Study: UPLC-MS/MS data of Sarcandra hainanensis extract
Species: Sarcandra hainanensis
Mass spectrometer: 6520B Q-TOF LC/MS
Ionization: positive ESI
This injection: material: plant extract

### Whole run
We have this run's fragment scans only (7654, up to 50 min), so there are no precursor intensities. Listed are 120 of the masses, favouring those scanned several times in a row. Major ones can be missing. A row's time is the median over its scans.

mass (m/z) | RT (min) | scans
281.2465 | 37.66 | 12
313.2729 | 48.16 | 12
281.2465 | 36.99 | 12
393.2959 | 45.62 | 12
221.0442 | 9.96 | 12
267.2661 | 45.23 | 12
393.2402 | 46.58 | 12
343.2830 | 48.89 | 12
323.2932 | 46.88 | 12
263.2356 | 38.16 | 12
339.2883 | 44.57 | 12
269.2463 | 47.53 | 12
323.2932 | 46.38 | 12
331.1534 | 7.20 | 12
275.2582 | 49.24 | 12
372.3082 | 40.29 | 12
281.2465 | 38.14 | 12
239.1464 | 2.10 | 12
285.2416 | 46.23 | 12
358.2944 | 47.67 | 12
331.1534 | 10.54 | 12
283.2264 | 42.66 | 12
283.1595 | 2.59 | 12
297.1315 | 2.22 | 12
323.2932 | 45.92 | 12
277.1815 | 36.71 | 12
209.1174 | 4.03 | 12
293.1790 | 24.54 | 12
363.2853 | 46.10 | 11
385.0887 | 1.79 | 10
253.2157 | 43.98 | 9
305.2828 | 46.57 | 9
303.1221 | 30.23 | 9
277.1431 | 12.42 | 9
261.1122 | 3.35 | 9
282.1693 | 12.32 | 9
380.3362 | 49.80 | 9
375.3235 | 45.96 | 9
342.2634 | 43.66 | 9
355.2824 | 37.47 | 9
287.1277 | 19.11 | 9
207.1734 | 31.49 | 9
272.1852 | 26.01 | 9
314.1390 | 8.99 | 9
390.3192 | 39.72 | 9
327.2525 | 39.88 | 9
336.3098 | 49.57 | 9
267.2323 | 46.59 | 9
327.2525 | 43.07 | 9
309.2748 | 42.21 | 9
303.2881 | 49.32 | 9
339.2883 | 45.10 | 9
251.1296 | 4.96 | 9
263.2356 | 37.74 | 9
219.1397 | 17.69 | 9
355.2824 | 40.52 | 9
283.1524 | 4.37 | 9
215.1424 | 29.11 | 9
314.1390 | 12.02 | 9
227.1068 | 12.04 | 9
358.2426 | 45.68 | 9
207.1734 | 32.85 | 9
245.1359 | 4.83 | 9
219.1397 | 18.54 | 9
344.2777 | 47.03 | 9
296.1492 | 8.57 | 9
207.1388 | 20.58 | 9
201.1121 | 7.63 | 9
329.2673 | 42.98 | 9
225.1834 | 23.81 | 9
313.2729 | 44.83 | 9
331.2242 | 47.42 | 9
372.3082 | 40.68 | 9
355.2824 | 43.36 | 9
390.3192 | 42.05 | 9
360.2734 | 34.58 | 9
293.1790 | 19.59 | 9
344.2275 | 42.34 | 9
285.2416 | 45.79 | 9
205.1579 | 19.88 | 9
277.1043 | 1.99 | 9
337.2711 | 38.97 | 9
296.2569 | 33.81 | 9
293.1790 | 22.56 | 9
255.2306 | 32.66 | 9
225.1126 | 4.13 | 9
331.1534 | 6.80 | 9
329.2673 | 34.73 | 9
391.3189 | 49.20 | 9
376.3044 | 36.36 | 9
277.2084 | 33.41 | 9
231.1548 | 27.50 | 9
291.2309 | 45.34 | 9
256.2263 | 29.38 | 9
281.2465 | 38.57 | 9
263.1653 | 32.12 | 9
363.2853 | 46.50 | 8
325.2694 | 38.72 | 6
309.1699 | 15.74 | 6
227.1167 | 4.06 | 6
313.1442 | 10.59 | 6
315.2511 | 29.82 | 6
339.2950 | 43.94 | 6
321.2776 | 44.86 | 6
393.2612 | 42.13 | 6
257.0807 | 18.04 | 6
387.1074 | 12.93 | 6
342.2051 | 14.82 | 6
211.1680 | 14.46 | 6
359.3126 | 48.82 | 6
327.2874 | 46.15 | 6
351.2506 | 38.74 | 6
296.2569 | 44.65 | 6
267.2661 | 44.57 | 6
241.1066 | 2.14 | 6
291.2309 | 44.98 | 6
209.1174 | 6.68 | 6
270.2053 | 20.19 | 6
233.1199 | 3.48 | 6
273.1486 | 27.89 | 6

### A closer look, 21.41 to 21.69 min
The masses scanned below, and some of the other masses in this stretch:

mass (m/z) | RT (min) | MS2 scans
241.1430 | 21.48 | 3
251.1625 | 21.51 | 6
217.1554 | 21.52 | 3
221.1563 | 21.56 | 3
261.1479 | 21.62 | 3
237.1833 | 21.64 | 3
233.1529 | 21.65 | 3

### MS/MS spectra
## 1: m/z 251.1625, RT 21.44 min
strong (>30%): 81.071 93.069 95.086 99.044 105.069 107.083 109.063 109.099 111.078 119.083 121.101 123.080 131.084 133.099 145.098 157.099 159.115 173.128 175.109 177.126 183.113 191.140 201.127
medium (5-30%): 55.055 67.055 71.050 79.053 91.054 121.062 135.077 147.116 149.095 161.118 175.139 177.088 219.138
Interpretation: Likely formula C15H22O3 ([M+H]+, ion C15H23O3+). Confidence 0.91.
Peak assignments:
55.055 C4H7+
67.055 C5H7+
71.050 C4H7O+
79.053 C6H7+
81.071 C6H9+
91.054 C7H7+
93.069 C7H9+
95.086 C7H11+
99.044 C5H7O2+
105.069 C8H9+
109.063 C7H9O+
109.099 C8H13+
119.083 C9H11+
123.080 C8H11O+
147.116 C11H15+
149.095 C10H13O+
157.099 C12H13+
159.115 C12H15+ (loss of C3H8O3)
177.126 C12H17O+ (loss of C3H6O2)
201.127 C14H17O+
219.138 C14H19O2+ (loss of CH4O)

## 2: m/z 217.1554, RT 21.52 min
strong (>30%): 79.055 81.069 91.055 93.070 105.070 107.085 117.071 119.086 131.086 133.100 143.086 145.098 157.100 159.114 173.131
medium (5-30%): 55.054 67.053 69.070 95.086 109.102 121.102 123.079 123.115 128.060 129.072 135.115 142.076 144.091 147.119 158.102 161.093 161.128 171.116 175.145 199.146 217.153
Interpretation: Composition C15H21O+; not identified further. Confidence 1.00.
Peak assignments:
55.054 C4H7+
67.053 C5H7+
69.070 C5H9+
79.055 C6H7+
81.069 C6H9+
91.055 C7H7+
93.070 C7H9+
95.086 C7H11+
105.070 C8H9+
107.085 C8H11+
109.102 C8H13+
119.086 C9H11+ (loss of C6H10O)
123.079 C8H11O+ (loss of C7H10)
123.115 C9H15+ (loss of C6H6O)
135.115 C10H15+ (loss of C5H6O)
143.086 C11H11+ (loss of C4H10O)
157.100 C12H13+ (loss of C3H8O)
171.116 C13H15+ (loss of C2H6O)
173.131 C13H17+ (loss of C2H4O)
199.146 C15H19+ (loss of H2O)

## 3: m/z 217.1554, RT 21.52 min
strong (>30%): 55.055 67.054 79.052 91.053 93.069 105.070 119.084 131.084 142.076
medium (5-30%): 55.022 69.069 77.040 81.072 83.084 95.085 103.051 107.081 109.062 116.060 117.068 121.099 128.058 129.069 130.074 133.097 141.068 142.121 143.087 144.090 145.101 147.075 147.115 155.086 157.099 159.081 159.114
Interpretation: Composition C15H21O+; not identified further. Confidence 1.00.
Peak assignments:
55.055 C4H7+
67.054 C5H7+
69.069 C5H9+
77.040 C6H5+
83.084 C6H11+
91.053 C7H7+
93.069 C7H9+
95.085 C7H11+
105.070 C8H9+
117.068 C9H9+
119.084 C9H11+ (loss of C6H10O)
147.115 C11H15+ (loss of C4H6O)
155.086 C12H11+
159.081 C11H11O+ (loss of C4H10)

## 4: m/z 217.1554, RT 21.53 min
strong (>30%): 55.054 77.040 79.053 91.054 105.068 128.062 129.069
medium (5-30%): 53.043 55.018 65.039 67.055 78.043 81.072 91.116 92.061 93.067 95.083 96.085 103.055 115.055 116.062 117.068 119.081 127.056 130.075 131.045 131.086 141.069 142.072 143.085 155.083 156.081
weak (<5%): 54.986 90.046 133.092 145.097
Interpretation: Composition C15H21O+; not identified further. Confidence 1.00.
Peak assignments:
55.018 C3H3O+
55.054 C4H7+
65.039 C5H5+
67.055 C5H7+
77.040 C6H5+
79.053 C6H7+
91.054 C7H7+
105.068 C8H9+
115.055 C9H7+
117.068 C9H9+
143.085 C11H11+ (loss of C4H10O)

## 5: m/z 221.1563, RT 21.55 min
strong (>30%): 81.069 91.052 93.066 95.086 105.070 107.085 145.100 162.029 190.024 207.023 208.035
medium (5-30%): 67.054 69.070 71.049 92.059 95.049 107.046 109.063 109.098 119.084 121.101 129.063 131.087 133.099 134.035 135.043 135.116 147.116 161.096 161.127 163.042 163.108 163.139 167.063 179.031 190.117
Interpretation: Unknown.

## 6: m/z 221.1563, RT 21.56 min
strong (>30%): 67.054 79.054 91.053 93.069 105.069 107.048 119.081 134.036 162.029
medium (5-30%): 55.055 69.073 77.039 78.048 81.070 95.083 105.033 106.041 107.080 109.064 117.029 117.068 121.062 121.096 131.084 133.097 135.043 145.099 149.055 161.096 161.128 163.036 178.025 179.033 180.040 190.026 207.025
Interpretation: By mass alone: 55.055 C4H7+.

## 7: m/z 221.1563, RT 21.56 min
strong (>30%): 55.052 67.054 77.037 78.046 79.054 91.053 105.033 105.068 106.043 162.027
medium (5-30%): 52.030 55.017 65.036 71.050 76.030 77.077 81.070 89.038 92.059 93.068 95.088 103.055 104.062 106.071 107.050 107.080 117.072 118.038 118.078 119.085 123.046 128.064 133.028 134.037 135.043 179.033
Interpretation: By mass alone: 81.070 C6H9+.

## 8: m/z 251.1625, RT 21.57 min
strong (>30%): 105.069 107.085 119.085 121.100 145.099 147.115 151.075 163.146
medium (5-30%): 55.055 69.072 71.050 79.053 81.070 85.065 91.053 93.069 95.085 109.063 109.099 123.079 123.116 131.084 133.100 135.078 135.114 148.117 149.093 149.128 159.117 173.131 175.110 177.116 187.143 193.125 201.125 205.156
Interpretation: Likely formula C15H22O3 ([M+H]+, ion C15H23O3+). Confidence 0.86.
Peak assignments:
55.055 C4H7+
71.050 C4H7O+
79.053 C6H7+
81.070 C6H9+
85.065 C5H9O+
91.053 C7H7+
93.069 C7H9+
95.085 C7H11+
105.069 C8H9+
107.085 C8H11+
109.063 C7H9O+
119.085 C9H11+
123.079 C8H11O+
123.116 C9H15+
147.115 C11H15+
151.075 C9H11O2+
159.117 C12H15+ (loss of C3H8O3)
163.146 C12H19+ (loss of C3H4O3)
173.131 C13H17+ (loss of C2H6O3)
175.110 C12H15O+ (loss of C3H8O2)
201.125 C14H17O+
205.156 C14H21O+ (loss of CH2O2)

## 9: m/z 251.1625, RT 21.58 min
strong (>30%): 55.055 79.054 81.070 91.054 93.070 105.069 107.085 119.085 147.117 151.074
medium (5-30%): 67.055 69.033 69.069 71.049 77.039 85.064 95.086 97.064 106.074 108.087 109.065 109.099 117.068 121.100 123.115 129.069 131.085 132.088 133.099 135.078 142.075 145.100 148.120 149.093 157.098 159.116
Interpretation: Composition C15H23O3+; not identified further. Confidence 1.00.
Peak assignments:
55.055 C4H7+
67.055 C5H7+
69.033 C4H5O+
69.069 C5H9+
71.049 C4H7O+
77.039 C6H5+
79.054 C6H7+
81.070 C6H9+
85.064 C5H9O+
91.054 C7H7+
93.070 C7H9+
95.086 C7H11+
97.064 C6H9O+
105.069 C8H9+
107.085 C8H11+
109.065 C7H9O+
119.085 C9H11+
123.115 C9H15+
147.117 C11H15+
151.074 C9H11O2+
159.116 C12H15+ (loss of C3H8O3)

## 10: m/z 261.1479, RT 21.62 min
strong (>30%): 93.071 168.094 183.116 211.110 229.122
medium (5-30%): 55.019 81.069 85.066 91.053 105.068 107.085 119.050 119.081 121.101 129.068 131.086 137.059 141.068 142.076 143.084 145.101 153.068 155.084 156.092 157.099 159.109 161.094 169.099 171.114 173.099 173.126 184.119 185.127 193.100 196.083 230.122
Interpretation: Composition C16H21O3+; not identified further. Confidence 0.99.
Peak assignments:
81.069 C6H9+
91.053 C7H7+
93.071 C7H9+
105.068 C8H9+
107.085 C8H11+
119.050 C8H7O+
137.059 C8H9O2+
141.068 C11H9+
143.084 C11H11+
155.084 C12H11+
157.099 C12H13+
161.094 C11H13O+
171.114 C13H15+ (loss of C3H6O3)
183.116 C14H15+ (loss of C2H6O3)
193.100 C15H13+
211.110 C15H15O+
229.122 C15H17O2+ (loss of CH4O)

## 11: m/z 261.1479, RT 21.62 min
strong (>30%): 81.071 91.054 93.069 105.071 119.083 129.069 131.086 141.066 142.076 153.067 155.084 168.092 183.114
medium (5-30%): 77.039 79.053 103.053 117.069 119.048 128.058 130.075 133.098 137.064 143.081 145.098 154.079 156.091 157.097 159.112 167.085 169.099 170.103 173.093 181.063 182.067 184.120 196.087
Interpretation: Composition C16H21O3+; not identified further. Confidence 0.99.
Peak assignments:
77.039 C6H5+
79.053 C6H7+
81.071 C6H9+
91.054 C7H7+
93.069 C7H9+
103.053 C8H7+
117.069 C9H9+
119.048 C8H7O+
155.084 C12H11+
167.085 C13H11+
169.099 C13H13+ (loss of C3H8O3)
181.063 C13H9O+
183.114 C14H15+ (loss of C2H6O3)

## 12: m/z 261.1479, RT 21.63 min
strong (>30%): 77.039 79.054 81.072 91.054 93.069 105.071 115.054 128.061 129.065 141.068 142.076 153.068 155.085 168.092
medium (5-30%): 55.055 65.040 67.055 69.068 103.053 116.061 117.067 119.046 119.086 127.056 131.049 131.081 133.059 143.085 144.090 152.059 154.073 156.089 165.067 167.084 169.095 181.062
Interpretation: Composition C16H21O3+; not identified further. Confidence 0.99.
Peak assignments:
55.055 C4H7+
65.040 C5H5+
67.055 C5H7+
69.068 C5H9+
77.039 C6H5+
79.054 C6H7+
91.054 C7H7+
93.069 C7H9+
103.053 C8H7+
105.071 C8H9+
115.054 C9H7+
119.086 C9H11+
131.049 C9H7O+
141.068 C11H9+
143.085 C11H11+
155.085 C12H11+
167.084 C13H11+

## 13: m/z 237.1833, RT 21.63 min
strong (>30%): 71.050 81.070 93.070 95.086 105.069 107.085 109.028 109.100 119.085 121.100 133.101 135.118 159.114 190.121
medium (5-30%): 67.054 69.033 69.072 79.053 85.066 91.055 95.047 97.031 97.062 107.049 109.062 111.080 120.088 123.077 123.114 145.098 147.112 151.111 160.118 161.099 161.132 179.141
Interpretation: Likely formula C15H24O2 ([M+H]+, ion C15H25O2+). Confidence 0.82.
Peak assignments:
67.054 C5H7+
69.033 C4H5O+
71.050 C4H7O+
79.053 C6H7+
81.070 C6H9+
85.066 C5H9O+
91.055 C7H7+
93.070 C7H9+
95.086 C7H11+
105.069 C8H9+
107.049 C7H7O+
107.085 C8H11+
109.028 C6H5O2+
109.100 C8H13+
111.080 C7H11O+
119.085 C9H11+
135.118 C10H15+
151.111 C10H15O+ (loss of C5H10O)
161.132 C12H17+ (loss of C3H8O2)
179.141 C12H19O+ (loss of C3H6O)

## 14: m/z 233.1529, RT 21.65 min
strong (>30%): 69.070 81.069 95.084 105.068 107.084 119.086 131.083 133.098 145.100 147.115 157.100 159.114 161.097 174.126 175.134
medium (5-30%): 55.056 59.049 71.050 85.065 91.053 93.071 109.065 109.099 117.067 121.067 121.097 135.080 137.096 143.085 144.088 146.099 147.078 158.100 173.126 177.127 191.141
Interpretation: Composition C15H21O2+; not identified further. Confidence 0.98.
Peak assignments:
59.049 C3H7O+
69.070 C5H9+
71.050 C4H7O+
81.069 C6H9+
85.065 C5H9O+
91.053 C7H7+
93.071 C7H9+
95.084 C7H11+
105.068 C8H9+
107.084 C8H11+
109.065 C7H9O+
119.086 C9H11+
135.080 C9H11O+ (loss of C6H10O)
137.096 C9H13O+ (loss of C6H8O)
143.085 C11H11+ (loss of C4H10O2)
147.115 C11H15+ (loss of C4H6O2)
157.100 C12H13+ (loss of C3H8O2)
161.097 C11H13O+ (loss of C4H8O)
177.127 C12H17O+ (loss of C3H4O)
191.141 C13H19O+ (loss of C2H2O)

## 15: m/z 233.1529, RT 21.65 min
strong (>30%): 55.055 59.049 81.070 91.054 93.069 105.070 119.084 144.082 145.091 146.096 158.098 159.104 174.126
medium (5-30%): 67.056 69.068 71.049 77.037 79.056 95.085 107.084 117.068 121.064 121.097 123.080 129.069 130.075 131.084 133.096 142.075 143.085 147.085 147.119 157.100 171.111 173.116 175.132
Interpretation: Composition C15H21O2+; not identified further. Confidence 1.00.
Peak assignments:
55.055 C4H7+
59.049 C3H7O+
69.068 C5H9+
71.049 C4H7O+
77.037 C6H5+
81.070 C6H9+
91.054 C7H7+
93.069 C7H9+
95.085 C7H11+
105.070 C8H9+
107.084 C8H11+
117.068 C9H9+
119.084 C9H11+
121.064 C8H9O+
123.080 C8H11O+
143.085 C11H11+ (loss of C4H10O2)
157.100 C12H13+ (loss of C3H8O2)

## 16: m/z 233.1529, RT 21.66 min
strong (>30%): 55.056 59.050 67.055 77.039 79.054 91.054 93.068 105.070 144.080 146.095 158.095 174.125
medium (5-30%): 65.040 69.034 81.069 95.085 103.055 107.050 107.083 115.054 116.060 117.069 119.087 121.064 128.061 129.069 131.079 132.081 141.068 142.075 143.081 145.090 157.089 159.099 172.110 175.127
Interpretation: Likely formula C15H20O2 ([M+H]+, ion C15H21O2+). Confidence 0.84.
Peak assignments:
59.050 C3H7O+
65.040 C5H5+
67.055 C5H7+
69.034 C4H5O+
77.039 C6H5+
79.054 C6H7+
81.069 C6H9+
91.054 C7H7+
93.068 C7H9+
95.085 C7H11+
103.055 C8H7+
105.070 C8H9+
107.050 C7H7O+
115.054 C9H7+
117.069 C9H9+
121.064 C8H9O+

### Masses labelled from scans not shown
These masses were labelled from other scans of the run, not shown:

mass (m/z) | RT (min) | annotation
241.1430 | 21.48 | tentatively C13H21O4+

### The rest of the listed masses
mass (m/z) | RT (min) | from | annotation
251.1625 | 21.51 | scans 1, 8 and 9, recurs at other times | probably C15H22O3 [M+H]+ (perhaps background, or a peak's tail)
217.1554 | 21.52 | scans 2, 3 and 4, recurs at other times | C15H21O+ (perhaps background, or a peak's tail)
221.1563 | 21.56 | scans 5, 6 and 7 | not assigned
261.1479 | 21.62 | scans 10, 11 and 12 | C16H21O3+
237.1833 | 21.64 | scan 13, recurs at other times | probably C15H24O2 [M+H]+ (perhaps background, or a peak's tail)
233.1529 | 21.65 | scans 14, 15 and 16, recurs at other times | probably C15H20O2 [M+H]+ (perhaps background, or a peak's tail)